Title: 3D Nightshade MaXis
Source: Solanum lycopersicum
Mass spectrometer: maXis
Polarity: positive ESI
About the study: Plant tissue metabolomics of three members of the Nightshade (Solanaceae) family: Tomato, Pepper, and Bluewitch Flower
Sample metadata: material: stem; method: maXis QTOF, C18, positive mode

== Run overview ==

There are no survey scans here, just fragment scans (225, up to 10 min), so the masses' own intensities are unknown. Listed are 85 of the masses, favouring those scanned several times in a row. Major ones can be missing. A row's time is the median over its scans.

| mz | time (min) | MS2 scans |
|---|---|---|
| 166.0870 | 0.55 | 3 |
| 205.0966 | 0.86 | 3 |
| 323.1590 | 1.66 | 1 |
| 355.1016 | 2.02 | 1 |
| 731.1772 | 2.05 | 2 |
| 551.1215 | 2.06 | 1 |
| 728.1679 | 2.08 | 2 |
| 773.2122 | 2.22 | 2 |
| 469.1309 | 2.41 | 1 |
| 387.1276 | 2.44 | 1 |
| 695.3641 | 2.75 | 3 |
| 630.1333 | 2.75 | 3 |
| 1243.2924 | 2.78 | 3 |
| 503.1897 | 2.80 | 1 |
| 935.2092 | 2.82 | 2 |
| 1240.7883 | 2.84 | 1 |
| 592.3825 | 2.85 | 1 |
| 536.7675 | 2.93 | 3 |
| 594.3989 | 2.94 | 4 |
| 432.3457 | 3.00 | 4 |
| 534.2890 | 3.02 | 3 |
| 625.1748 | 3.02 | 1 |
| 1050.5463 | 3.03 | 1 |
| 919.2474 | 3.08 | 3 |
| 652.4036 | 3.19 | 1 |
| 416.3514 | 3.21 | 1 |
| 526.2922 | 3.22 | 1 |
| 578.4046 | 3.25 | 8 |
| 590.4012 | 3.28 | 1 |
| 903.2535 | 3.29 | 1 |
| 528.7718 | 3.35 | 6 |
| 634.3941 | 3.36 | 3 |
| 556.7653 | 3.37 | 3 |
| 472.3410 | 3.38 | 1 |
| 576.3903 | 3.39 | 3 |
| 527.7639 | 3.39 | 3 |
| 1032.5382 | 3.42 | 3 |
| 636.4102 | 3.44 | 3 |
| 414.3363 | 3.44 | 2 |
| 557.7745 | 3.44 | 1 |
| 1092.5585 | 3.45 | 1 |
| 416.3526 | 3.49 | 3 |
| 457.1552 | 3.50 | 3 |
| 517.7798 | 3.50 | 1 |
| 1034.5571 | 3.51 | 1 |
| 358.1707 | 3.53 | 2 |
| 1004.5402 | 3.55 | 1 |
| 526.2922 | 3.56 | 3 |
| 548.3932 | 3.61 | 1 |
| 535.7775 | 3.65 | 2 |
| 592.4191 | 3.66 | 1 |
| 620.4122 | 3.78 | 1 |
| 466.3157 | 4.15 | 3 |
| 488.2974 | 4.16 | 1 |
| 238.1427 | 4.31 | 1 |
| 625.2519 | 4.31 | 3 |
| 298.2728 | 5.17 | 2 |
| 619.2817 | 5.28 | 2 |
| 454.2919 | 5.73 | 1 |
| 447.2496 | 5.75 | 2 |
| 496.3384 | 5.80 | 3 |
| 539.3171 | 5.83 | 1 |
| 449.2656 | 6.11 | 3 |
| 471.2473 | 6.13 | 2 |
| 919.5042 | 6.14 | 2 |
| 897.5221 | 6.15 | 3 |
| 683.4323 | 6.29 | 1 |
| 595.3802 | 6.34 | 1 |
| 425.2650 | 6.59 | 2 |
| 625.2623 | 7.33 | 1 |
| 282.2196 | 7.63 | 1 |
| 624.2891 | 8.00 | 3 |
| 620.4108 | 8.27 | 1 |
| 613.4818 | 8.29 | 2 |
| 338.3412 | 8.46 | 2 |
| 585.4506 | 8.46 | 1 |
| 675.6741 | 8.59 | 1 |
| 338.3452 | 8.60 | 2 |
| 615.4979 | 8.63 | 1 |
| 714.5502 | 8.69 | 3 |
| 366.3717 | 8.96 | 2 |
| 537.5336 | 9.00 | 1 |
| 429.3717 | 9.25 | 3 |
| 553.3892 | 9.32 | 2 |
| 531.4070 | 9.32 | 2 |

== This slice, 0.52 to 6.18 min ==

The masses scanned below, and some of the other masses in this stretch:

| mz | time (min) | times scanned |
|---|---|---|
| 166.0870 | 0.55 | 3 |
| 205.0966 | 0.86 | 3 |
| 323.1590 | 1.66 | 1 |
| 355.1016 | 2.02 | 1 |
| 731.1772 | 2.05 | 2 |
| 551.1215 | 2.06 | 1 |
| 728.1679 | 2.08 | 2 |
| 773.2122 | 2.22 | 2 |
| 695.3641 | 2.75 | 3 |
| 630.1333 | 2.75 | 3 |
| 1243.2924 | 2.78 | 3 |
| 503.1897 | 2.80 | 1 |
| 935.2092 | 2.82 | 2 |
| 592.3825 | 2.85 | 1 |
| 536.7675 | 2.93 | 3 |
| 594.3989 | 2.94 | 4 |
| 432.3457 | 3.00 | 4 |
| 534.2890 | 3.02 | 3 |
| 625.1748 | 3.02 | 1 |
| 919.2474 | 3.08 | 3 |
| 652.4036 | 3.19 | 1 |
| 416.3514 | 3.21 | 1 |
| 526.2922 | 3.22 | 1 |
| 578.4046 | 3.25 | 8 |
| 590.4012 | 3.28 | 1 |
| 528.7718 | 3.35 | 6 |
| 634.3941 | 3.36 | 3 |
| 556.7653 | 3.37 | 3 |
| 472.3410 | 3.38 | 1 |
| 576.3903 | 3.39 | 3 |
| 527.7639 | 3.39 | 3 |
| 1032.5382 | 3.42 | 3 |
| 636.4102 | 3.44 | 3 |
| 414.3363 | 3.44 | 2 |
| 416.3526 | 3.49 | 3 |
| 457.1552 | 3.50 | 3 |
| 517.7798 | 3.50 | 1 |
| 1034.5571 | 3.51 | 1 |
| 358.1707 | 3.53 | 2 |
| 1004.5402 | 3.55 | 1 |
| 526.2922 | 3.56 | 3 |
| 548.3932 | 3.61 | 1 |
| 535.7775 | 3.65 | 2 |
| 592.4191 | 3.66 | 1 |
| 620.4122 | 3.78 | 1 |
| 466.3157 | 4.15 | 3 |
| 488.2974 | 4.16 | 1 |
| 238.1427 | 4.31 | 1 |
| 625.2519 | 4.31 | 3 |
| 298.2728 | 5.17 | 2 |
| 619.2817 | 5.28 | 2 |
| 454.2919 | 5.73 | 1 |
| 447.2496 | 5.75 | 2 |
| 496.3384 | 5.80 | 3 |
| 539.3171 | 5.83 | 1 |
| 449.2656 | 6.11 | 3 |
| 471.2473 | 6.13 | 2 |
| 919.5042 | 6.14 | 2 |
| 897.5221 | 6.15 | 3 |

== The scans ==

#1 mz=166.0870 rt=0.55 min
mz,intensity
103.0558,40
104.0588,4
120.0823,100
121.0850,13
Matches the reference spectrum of Phenylalanine. Formula C9H11NO2, ion [M+H]+, structure NC(Cc1ccccc1)C(=O)O. (Organic acids and derivatives > Carboxylic acids and derivatives).
Fragment ions: 120.0823 C8H10N+ phenylalanine immonium

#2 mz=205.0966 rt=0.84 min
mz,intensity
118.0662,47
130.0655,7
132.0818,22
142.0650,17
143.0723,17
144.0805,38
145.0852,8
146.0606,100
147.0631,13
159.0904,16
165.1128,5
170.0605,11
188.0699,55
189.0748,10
Neutral formula C11H12N2O2 ([M+H]+); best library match Tryptophan, SMILES NC(Cc1c[nH]c2ccccc12)C(=O)O. A positional isomer or stereoisomer could give the same spectrum. Belongs to Organoheterocyclic compounds / Indoles and derivatives.
Fragment ions: 170.0605 C11H8NO+ | 146.0606 C9H8NO+ | 144.0805 C10H10N+ | 142.0650 C10H8N+ | 132.0818 C9H10N+ (*Cc1c[nH]c2ccccc12) | 130.0655 C9H8N+ indolylmethyl (quinolinium) | 118.0662 C8H8N+ (*c1c[nH]c2ccccc12)

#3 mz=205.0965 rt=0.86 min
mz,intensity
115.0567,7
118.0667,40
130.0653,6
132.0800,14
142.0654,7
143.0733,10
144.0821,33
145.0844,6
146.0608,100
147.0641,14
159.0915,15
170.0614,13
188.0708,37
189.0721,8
C11H12N2O2, seen as [M+H]+. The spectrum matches Tryptophan, NC(Cc1c[nH]c2ccccc12)C(=O)O (MSI level 2). Regioisomers cannot be ruled out by MS2. Compound class: Organoheterocyclic compounds / Indoles and derivatives.
Fragment ions: 188.0708 C11H10NO2+ | 170.0614 C11H8NO+ | 159.0915 C10H11N2+ tryptophan immonium | 146.0608 C9H8NO+ | 144.0821 C10H10N+ | 143.0733 C10H9N+• | 142.0654 C10H8N+ | 130.0653 C9H8N+ indolylmethyl (quinolinium) | 118.0667 C8H8N+ (*c1c[nH]c2ccccc12)

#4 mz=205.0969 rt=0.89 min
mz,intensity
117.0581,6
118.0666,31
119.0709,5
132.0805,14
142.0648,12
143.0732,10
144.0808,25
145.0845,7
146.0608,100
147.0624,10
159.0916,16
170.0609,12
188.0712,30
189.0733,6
[M+H]+, C11H12N2O2, NC(Cc1c[nH]c2ccccc12)C(=O)O, Tryptophan [level 2]. Class: Indoles and derivatives.
Fragment ions: 188.0712 C11H10NO2+ | 170.0609 C11H8NO+ | 159.0916 C10H11N2+ tryptophan immonium | 146.0608 C9H8NO+ | 144.0808 C10H10N+ | 143.0732 C10H9N+• | 142.0648 C10H8N+ | 132.0805 C9H10N+ (*Cc1c[nH]c2ccccc12) | 118.0666 C8H8N+ (*c1c[nH]c2ccccc12)

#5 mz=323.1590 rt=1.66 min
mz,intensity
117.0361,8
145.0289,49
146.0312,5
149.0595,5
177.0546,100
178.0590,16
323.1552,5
Likely formula C16H22N2O5 ([M+H]+, ion C16H23N2O5+). Likely class: Cinnamic acids and derivatives.
Candidates for C16H22N2O5 [M+H]+, with the chance of each: Feruloyl lysine, COc1cc(C=CC(=O)NCCCCC(N)C(=O)O)ccc1O (in silico) 12% | COc1cc(C=CC(=O)NC(CCCCN)C(=O)O)ccc1O (in silico) 3% | something else 85%
Fragment ions: 177.0546 C10H9O3+ | 149.0595 C9H9O2+ | 145.0289 C9H5O2+

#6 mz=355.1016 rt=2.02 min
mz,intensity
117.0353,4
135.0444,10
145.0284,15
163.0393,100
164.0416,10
Chlorogenic Acid, C16H18O9, [M+H]+, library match (level 2). SMILES O=C(C=Cc1ccc(O)c(O)c1)OC1CC(O)(C(=O)O)CC(O)C1O The spectrum does not separate it from Cryptochlorogenic acid (O=C(C=Cc1ccc(O)c(O)c1)OC1C(O)CC(O)(C(=O)O)CC1O). (Organic oxygen compounds > Organooxygen compounds).
Fragment ions: 163.0393 C9H7O3+ | 145.0284 C9H5O2+ | 135.0444 C8H7O2+

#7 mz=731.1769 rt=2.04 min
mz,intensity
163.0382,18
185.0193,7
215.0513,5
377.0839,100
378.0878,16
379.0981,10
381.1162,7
Elutes with scan 6, and the two masses fit one molecule, C16H18O9, as [M+H]+ there and [2M+Na]+ here. So this ion is probably C32H36NaO18+.
Fragment ions: 163.0382 C7H8NaO3+

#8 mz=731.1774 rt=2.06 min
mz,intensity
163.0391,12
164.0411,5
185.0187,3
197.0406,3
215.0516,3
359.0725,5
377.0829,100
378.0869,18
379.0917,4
Appears at about the same time as scan 6, and the two masses fit one molecule, C16H18O9, as [M+H]+ there and [2M+Na]+ here. The ion is then C32H36NaO18+.
Fragment ions: 377.0829 C25H13O4+ | 163.0391 C9H7O3+

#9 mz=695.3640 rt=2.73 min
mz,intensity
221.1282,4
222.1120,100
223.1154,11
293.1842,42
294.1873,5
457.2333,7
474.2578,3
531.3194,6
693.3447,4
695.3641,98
Likely formula C37H50N4O9 ([M+H]+, ion C37H51N4O9+). Likely class: Phenols.
Candidates for C37H50N4O9 [M+H]+, with the chance of each: NCCCN(CCCCN(CCCNC(=O)CCc1ccc(O)c(O)c1)C(=O)CCc1ccc(O)c(O)c1)C(=O)CCc1ccc(O)c(O)c1 19% | O=C(CCc1ccc(O)c(O)c1)NCCCNCCCCN(CCCNC(=O)CCc1ccc(O)c(O)c1)C(=O)CCc1ccc(O)c(O)c1 (in silico) 19% | something else 62%
Fragment ions: 695.3641 C37H51N4O9+ precursor | 531.3194 C28H43N4O6+ | 293.1842 C11H25N4O5+

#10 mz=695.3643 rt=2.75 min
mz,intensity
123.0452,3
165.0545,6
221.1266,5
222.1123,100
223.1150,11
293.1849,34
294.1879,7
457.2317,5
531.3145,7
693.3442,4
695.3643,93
Likely formula C37H50N4O9 ([M+H]+, ion C37H51N4O9+). Likely class: Phenols.
Candidates for C37H50N4O9 [M+H]+, with the chance of each: NCCCN(CCCCN(CCCNC(=O)CCc1ccc(O)c(O)c1)C(=O)CCc1ccc(O)c(O)c1)C(=O)CCc1ccc(O)c(O)c1 19% | O=C(CCc1ccc(O)c(O)c1)NCCCNCCCCN(CCCNC(=O)CCc1ccc(O)c(O)c1)C(=O)CCc1ccc(O)c(O)c1 (in silico) 19% | something else 62%
Fragment ions: 695.3643 C37H51N4O9+ precursor | 457.2317 C20H33N4O8+ | 222.1123 C12H16NO3+ | 165.0545 C9H9O3+

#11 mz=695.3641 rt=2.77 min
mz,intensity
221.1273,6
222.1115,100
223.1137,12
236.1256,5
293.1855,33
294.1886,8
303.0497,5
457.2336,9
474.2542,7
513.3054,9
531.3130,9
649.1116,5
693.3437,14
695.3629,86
Likely formula C37H50N4O9 ([M+H]+, ion C37H51N4O9+). Likely class: Phenols.
Candidates for C37H50N4O9 [M+H]+, with the chance of each: NCCCN(CCCCN(CCCNC(=O)CCc1ccc(O)c(O)c1)C(=O)CCc1ccc(O)c(O)c1)C(=O)CCc1ccc(O)c(O)c1 19% | O=C(CCc1ccc(O)c(O)c1)NCCCNCCCCN(CCCNC(=O)CCc1ccc(O)c(O)c1)C(=O)CCc1ccc(O)c(O)c1 (in silico) 19% | something else 62%
Fragment ions: 695.3629 C37H51N4O9+ precursor | 293.1855 C16H25N2O3+ | 236.1256 C8H18N3O5+

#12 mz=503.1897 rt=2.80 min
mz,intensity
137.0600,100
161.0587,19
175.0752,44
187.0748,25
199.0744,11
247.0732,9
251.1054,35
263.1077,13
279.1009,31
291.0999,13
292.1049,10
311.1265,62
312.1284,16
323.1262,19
Neutral formula C26H32O11 ([M+H-H2O]+); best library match Dehydrodiconiferyl alcohol 4-O-beta-D-glucopyranoside, SMILES COc1cc(C2Oc3c(OC)cc(C=CCO)cc3C2CO)ccc1OC1OC(CO)C(O)C(O)C1O. Stereochemistry is not determined. (Phenylpropanoids and polyketides > 2-arylbenzofuran flavonoids).
Fragment ions: 279.1009 C18H15O3+ | 263.1077 C18H15O2+ | 175.0752 C11H11O2+ | 137.0600 C8H9O2+

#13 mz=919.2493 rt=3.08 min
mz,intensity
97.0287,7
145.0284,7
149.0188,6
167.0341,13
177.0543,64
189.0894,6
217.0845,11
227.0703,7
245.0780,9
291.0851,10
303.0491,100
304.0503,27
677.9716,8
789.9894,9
Composition C42H47O23+; not identified further. Likely class: Flavonoids.
Fragment ions: 303.0491 C15H11O7+ | 227.0703 C14H11O3+ | 177.0543 C10H9O3+ | 167.0341 C8H7O4+ | 145.0284 C9H5O2+ | 97.0287 C5H5O2+

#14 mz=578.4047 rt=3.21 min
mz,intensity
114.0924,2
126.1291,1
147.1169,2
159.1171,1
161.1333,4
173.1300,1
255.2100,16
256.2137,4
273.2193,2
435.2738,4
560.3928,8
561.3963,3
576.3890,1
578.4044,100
Composition C33H56NO7+; not identified further. Likely class: Steroids and steroid derivatives.
Fragment ions: 578.4044 C33H56NO7+ precursor | 435.2738 C25H39O6+ | 255.2100 C19H27+ | 161.1333 C12H17+ | 159.1171 C12H15+ | 147.1169 C11H15+ | 126.1291 C8H16N+ | 114.0924 C6H12NO+

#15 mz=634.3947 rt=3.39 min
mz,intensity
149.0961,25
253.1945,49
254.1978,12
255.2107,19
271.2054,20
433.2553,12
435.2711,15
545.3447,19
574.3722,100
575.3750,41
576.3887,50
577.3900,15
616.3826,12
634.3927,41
Likely formula C35H55NO9 ([M+H]+, ion C35H56NO9+). Likely class: Steroids and steroid derivatives.
Candidates for C35H55NO9 [M+H]+, with the chance of each: CC(=O)OC1CC(C)CNC12OC1CC3C4CC=C5CC(OC6OC(CO)C(O)C(O)C6O)CCC5(C)C4CCC3(C)C1C2C (in silico) 19% | something else 81%
Fragment ions: 634.3927 C35H56NO9+ precursor | 576.3887 C33H54NO7+ | 574.3722 C33H52NO7+ | 271.2054 C19H27O+ | 255.2107 C19H27+ | 253.1945 C19H25+ | 149.0961 C10H13O+

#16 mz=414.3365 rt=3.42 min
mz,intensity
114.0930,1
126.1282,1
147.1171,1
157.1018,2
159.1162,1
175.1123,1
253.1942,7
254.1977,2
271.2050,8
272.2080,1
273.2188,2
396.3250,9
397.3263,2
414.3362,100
[M+H]+, C27H43NO2, CC1CCC2(NC1)OC1CC3C4CC=C5CC(O)CCC5(C)C4CCC3(C)C1C2C, Solasodine [level 2]. Belongs to Lipids and lipid-like molecules / Steroids and steroid derivatives.
Fragment ions: 414.3362 C27H44NO2+ precursor | 396.3250 C27H42NO+ | 271.2050 C19H27O+ | 175.1123 C12H15O+ | 157.1018 C12H13+ | 147.1171 C11H15+ | 126.1282 C8H16N+

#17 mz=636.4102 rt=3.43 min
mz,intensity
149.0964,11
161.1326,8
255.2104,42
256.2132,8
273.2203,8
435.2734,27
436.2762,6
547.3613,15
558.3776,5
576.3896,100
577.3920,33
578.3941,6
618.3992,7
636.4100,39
Likely formula C35H57NO9 ([M+H]+, ion C35H58NO9+). Likely class: Steroids and steroid derivatives.
Candidates for C35H57NO9 [M+H]+, with the chance of each: CC(=O)OC1CC(C)CNC12OC1CC3C4CCC5CC(OC6OC(CO)C(O)C(O)C6O)CCC5(C)C4CCC3(C)C1C2C (in silico) 19% | something else 81%
Fragment ions: 636.4100 C35H58NO9+ precursor | 618.3992 C35H56NO8+ | 576.3896 C33H54NO7+ | 547.3613 C32H51O7+ | 435.2734 C25H39O6+ | 255.2104 C19H27+ | 161.1326 C12H17+ | 149.0964 C10H13O+

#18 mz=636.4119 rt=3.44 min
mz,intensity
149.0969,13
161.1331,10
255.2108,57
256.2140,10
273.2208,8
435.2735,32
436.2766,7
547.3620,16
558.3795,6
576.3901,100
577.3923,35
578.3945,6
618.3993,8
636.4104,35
Likely formula C35H57NO9 ([M+H]+, ion C35H58NO9+). Likely class: Steroids and steroid derivatives.
Candidates for C35H57NO9 [M+H]+, with the chance of each: CC(=O)OC1CC(C)CNC12OC1CC3C4CCC5CC(OC6OC(CO)C(O)C(O)C6O)CCC5(C)C4CCC3(C)C1C2C (in silico) 19% | something else 81%
Fragment ions: 636.4104 C35H58NO9+ precursor | 618.3993 C35H56NO8+ | 576.3901 C33H54NO7+ | 558.3795 C33H52NO6+ | 547.3620 C32H51O7+ | 435.2735 C25H39O6+ | 273.2208 C19H29O+ | 255.2108 C19H27+ | 161.1331 C12H17+ | 149.0969 C10H13O+

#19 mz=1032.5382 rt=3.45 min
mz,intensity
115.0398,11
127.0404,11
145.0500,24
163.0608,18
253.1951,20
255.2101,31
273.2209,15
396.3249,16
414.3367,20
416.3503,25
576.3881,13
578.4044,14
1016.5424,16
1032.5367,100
Composition C50H82NO21+; not identified further. Likely class: Steroids and steroid derivatives.
Fragment ions: 1032.5367 C50H82NO21+ precursor | 414.3367 C27H44NO2+ | 273.2209 C19H29O+ | 255.2101 C19H27+ | 253.1951 C19H25+ | 163.0608 C6H11O5+ | 145.0500 C6H9O4+ | 127.0404 C6H7O3+ | 115.0398 C5H7O3+

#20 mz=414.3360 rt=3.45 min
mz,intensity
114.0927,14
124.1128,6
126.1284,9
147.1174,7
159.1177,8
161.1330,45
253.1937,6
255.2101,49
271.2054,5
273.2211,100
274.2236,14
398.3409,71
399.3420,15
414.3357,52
Composition C27H44NO2+; not identified further. Likely class: Steroids and steroid derivatives. Possibly formed in the source.
Fragment ions: 414.3357 C27H44NO2+ precursor | 273.2211 C19H29O+ | 271.2054 C19H27O+ | 255.2101 C19H27+ | 161.1330 C12H17+ | 159.1177 C12H15+ | 147.1174 C11H15+ | 126.1284 C8H16N+ | 124.1128 C8H14N+ | 114.0927 C6H12NO+

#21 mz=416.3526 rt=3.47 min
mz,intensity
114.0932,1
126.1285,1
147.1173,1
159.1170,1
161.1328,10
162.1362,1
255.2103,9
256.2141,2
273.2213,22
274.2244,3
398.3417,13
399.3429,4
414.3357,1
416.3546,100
C27H45NO2, seen as [M+H]+. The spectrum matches Tomatidine, CC1CCC2(NC1)OC1CC3C4CCC5CC(O)CCC5(C)C4CCC3(C)C1C2C (MSI level 2). Class: Lipids and lipid-like molecules / Steroids and steroid derivatives.
Fragment ions: 416.3546 C27H46NO2+ precursor | 398.3417 C27H44NO+ | 273.2213 C19H29O+ | 255.2103 C19H27+ | 161.1328 C12H17+ | 159.1170 C12H15+ | 147.1173 C11H15+ | 126.1285 C8H16N+

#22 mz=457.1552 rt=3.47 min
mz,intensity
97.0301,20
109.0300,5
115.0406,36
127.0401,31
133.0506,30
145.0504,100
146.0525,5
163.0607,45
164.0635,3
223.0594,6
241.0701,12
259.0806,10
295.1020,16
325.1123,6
Composition C17H29O14+; not identified further. Likely class: Organooxygen compounds.
Fragment ions: 325.1123 C12H21O10+ | 295.1020 C11H19O9+ | 259.0806 C11H15O7+ | 241.0701 C11H13O6+ | 223.0594 C11H11O5+ | 163.0607 C6H11O5+ | 145.0504 C6H9O4+ | 133.0506 C5H9O4+ | 127.0401 C6H7O3+

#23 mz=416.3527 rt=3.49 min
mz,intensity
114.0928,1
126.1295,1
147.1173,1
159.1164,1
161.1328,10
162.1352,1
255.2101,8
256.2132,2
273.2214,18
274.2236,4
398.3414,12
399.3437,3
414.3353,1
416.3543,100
C27H45NO2, [M+H]+: Tomatidine or an isomer (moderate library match). CC1CCC2(NC1)OC1CC3C4CCC5CC(O)CCC5(C)C4CCC3(C)C1C2C. Class: Lipids and lipid-like molecules > Steroids and steroid derivatives.
Fragment ions: 416.3543 C27H46NO2+ precursor | 398.3414 C27H44NO+ | 273.2214 C19H29O+ | 255.2101 C19H27+ | 161.1328 C12H17+ | 159.1164 C12H15+ | 147.1173 C11H15+ | 114.0928 C6H12NO+

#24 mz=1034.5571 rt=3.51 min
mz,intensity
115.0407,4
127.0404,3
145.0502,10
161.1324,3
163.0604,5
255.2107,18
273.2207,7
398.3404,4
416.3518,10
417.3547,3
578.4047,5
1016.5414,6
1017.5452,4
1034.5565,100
C50H83NO21, [M+H]+: Tomatine or an isomer (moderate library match). CC1CCC2(NC1)OC1CC3C4CCC5CC(OC6OC(CO)C(OC7OC(CO)C(O)C(OC8OCC(O)C(O)C8O)C7OC7OC(CO)C(O)C(O)C7O)C(O)C6O)CCC5(C)C4CCC3(C)C1C2C. (Steroids and steroid derivatives).
Fragment ions: 1034.5565 C50H84NO21+ precursor | 1016.5414 C50H82NO20+ | 273.2207 C19H29O+ | 255.2107 C19H27+ | 163.0604 C6H11O5+ | 161.1324 C12H17+ | 145.0502 C6H9O4+ | 127.0404 C6H7O3+

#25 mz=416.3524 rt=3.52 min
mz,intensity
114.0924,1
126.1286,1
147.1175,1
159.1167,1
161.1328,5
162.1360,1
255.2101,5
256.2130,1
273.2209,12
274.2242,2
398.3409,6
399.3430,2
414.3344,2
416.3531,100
Formula C27H45NO2, ion [M+H]+. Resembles Tomatidine (CC1CCC2(NC1)OC1CC3C4CCC5CC(O)CCC5(C)C4CCC3(C)C1C2C) but not peak for peak; possibly an isomer. (Lipids and lipid-like molecules / Steroids and steroid derivatives).
Fragment ions: 416.3531 C27H46NO2+ precursor | 398.3409 C27H44NO+ | 273.2209 C19H29O+ | 255.2101 C19H27+ | 161.1328 C12H17+ | 159.1167 C12H15+ | 147.1175 C11H15+ | 126.1286 C8H16N+ | 114.0924 C6H12NO+

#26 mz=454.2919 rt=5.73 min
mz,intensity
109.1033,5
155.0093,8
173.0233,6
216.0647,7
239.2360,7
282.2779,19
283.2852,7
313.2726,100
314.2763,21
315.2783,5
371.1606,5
[M+H]+ of LPE 16:0, C21H44NO7P (rule-based lipid annotation). The spectrum gives chain length, not branching or attachment site.
Fragment ions: 216.0647 C5H15NO6P+

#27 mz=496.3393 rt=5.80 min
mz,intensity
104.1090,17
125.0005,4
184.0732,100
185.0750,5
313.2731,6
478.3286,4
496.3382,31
Composition C24H51NO7P+; not identified further. Likely class: Glycerophospholipids.
Fragment ions: 496.3382 C24H51NO7P+ precursor | 478.3286 C24H49NO6P+ | 313.2731 C19H37O3+ | 184.0732 C5H15NO4P+ | 125.0005 C2H6O4P+

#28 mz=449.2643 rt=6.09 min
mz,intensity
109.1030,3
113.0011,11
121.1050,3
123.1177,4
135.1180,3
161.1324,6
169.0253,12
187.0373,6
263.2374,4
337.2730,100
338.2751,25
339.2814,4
[M+H]+ of C22H41O7P; a weak lead is CCCCCC=CCC=CCCCCCCCC(=O)OCC(O)COP(=O)(O)OC or something close to it. Likely class: Glycerophospholipids.
Fragment ions: 337.2730 C21H37O3+ | 263.2374 C18H31O+ | 187.0373 C4H12O6P+ | 161.1324 C12H17+ | 113.0011 CH6O4P+

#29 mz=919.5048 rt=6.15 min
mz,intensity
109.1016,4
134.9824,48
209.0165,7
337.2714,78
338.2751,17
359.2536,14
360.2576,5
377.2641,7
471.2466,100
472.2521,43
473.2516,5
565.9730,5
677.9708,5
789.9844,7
Elutes with scan 28, and the two masses fit one molecule, C22H41O7P, as [M+H]+ there and [2M+Na]+ here. The ion is then C44H82NaO14P2+.
Fragment ions: 337.2714 C19H38NaO3+ | 134.9824 CH5NaO4P+ | 109.1016 C8H13+

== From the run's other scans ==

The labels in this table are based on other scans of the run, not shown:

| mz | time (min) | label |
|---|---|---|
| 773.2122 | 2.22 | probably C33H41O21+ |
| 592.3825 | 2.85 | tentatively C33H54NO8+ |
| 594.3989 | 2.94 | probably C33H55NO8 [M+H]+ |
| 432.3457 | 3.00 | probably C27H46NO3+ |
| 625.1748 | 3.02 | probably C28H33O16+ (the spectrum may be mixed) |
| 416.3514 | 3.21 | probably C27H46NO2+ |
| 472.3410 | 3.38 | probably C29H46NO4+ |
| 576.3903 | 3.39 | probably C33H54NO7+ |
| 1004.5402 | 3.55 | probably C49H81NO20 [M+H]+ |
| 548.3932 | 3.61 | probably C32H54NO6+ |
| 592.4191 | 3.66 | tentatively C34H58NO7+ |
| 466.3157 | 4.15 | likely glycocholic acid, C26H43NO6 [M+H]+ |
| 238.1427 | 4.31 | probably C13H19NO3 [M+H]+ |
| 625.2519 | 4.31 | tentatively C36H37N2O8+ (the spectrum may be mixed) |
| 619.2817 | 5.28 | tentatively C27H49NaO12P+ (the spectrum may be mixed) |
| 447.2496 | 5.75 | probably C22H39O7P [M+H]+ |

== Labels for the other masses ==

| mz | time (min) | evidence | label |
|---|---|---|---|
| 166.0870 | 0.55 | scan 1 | putatively Phenylalanine, C9H11NO2 [M+H]+ |
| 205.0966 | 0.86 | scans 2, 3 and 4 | putatively Tryptophan, C11H12N2O2 [M+H]+ |
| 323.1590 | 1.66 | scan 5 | probably C16H22N2O5 [M+H]+ |
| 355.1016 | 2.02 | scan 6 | putatively Chlorogenic Acid or an isomer, C16H18O9 [M+H]+ |
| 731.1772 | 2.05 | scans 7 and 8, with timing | probably [2M+Na]+ of the molecule that gives 355.1016 (putatively Chlorogenic Acid or an isomer) |
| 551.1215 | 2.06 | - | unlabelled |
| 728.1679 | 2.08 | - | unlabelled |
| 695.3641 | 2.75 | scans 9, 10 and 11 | probably C37H50N4O9 [M+H]+ |
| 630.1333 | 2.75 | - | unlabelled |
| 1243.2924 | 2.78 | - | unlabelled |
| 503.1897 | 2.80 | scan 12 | putatively Dehydrodiconiferyl alcohol 4-O-beta-D-glucopyranoside or an isomer, C26H32O11 [M+H-H2O]+ |
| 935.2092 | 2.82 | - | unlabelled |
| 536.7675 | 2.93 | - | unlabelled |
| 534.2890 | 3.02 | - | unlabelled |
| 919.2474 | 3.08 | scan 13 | C42H47O23+ |
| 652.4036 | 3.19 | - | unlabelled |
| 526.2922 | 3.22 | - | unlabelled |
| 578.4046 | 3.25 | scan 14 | C33H56NO7+ |
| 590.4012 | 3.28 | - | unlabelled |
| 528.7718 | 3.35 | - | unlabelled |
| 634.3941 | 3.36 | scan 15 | probably C35H55NO9 [M+H]+ |
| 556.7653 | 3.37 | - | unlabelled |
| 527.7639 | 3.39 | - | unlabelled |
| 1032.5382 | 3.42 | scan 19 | C50H82NO21+ |
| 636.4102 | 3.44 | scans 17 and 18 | probably C35H57NO9 [M+H]+ |
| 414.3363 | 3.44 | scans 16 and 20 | putatively Solasodine, C27H43NO2 [M+H]+ |
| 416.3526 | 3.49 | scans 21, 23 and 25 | putatively Tomatidine, C27H45NO2 [M+H]+ |
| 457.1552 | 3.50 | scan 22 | C17H29O14+ |
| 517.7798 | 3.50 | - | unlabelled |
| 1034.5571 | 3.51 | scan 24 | tentatively Tomatine or an isomer, C50H83NO21 [M+H]+ |
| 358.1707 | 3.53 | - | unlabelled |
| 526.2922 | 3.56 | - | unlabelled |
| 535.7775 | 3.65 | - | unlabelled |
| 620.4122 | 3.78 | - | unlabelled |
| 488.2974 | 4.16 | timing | probably [M+Na]+ of the molecule that gives 466.3157 (likely glycocholic acid) |
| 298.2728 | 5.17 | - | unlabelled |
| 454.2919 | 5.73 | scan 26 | LPE 16:0, C21H44NO7P [M+H]+ |
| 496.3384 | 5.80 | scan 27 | C24H51NO7P+ |
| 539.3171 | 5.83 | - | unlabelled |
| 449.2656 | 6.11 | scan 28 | tentatively CCCCCC=CCC=CCCCCCCCC(=O)OCC(O)COP(=O)(O)OC or an isomer, C22H41O7P [M+H]+ |
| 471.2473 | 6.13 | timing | probably [M+Na]+ of the molecule that gives 449.2656 (tentatively CCCCCC=CCC=CCCCCCCCC(=O)OCC(O)COP(=O)(O)OC or an isomer) |
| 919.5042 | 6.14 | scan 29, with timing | probably [2M+Na]+ of the molecule that gives 449.2656 (tentatively CCCCCC=CCC=CCCCCCCCC(=O)OCC(O)COP(=O)(O)OC or an isomer) |
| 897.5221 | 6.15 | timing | probably [2M+H]+ of the molecule that gives 449.2656 (tentatively CCCCCC=CCC=CCCCCCCCC(=O)OCC(O)COP(=O)(O)OC or an isomer) |

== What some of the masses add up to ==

- At 2.02 min, 2 masses probably come from one molecule, putatively Chlorogenic Acid or an isomer (C16H18O9): 355.1016 [M+H]+ and 731.1772 [2M+Na]+.
- At 4.15 min, 2 masses probably come from one molecule, likely glycocholic acid (C26H43NO6): 466.3157 [M+H]+ and 488.2974 [M+Na]+.
- At 6.11 min, 4 masses probably come from one molecule, tentatively CCCCCC=CCC=CCCCCCCCC(=O)OCC(O)COP(=O)(O)OC or an isomer (C22H41O7P): 449.2656 [M+H]+, 471.2473 [M+Na]+, 897.5221 [2M+H]+ and 919.5042 [2M+Na]+.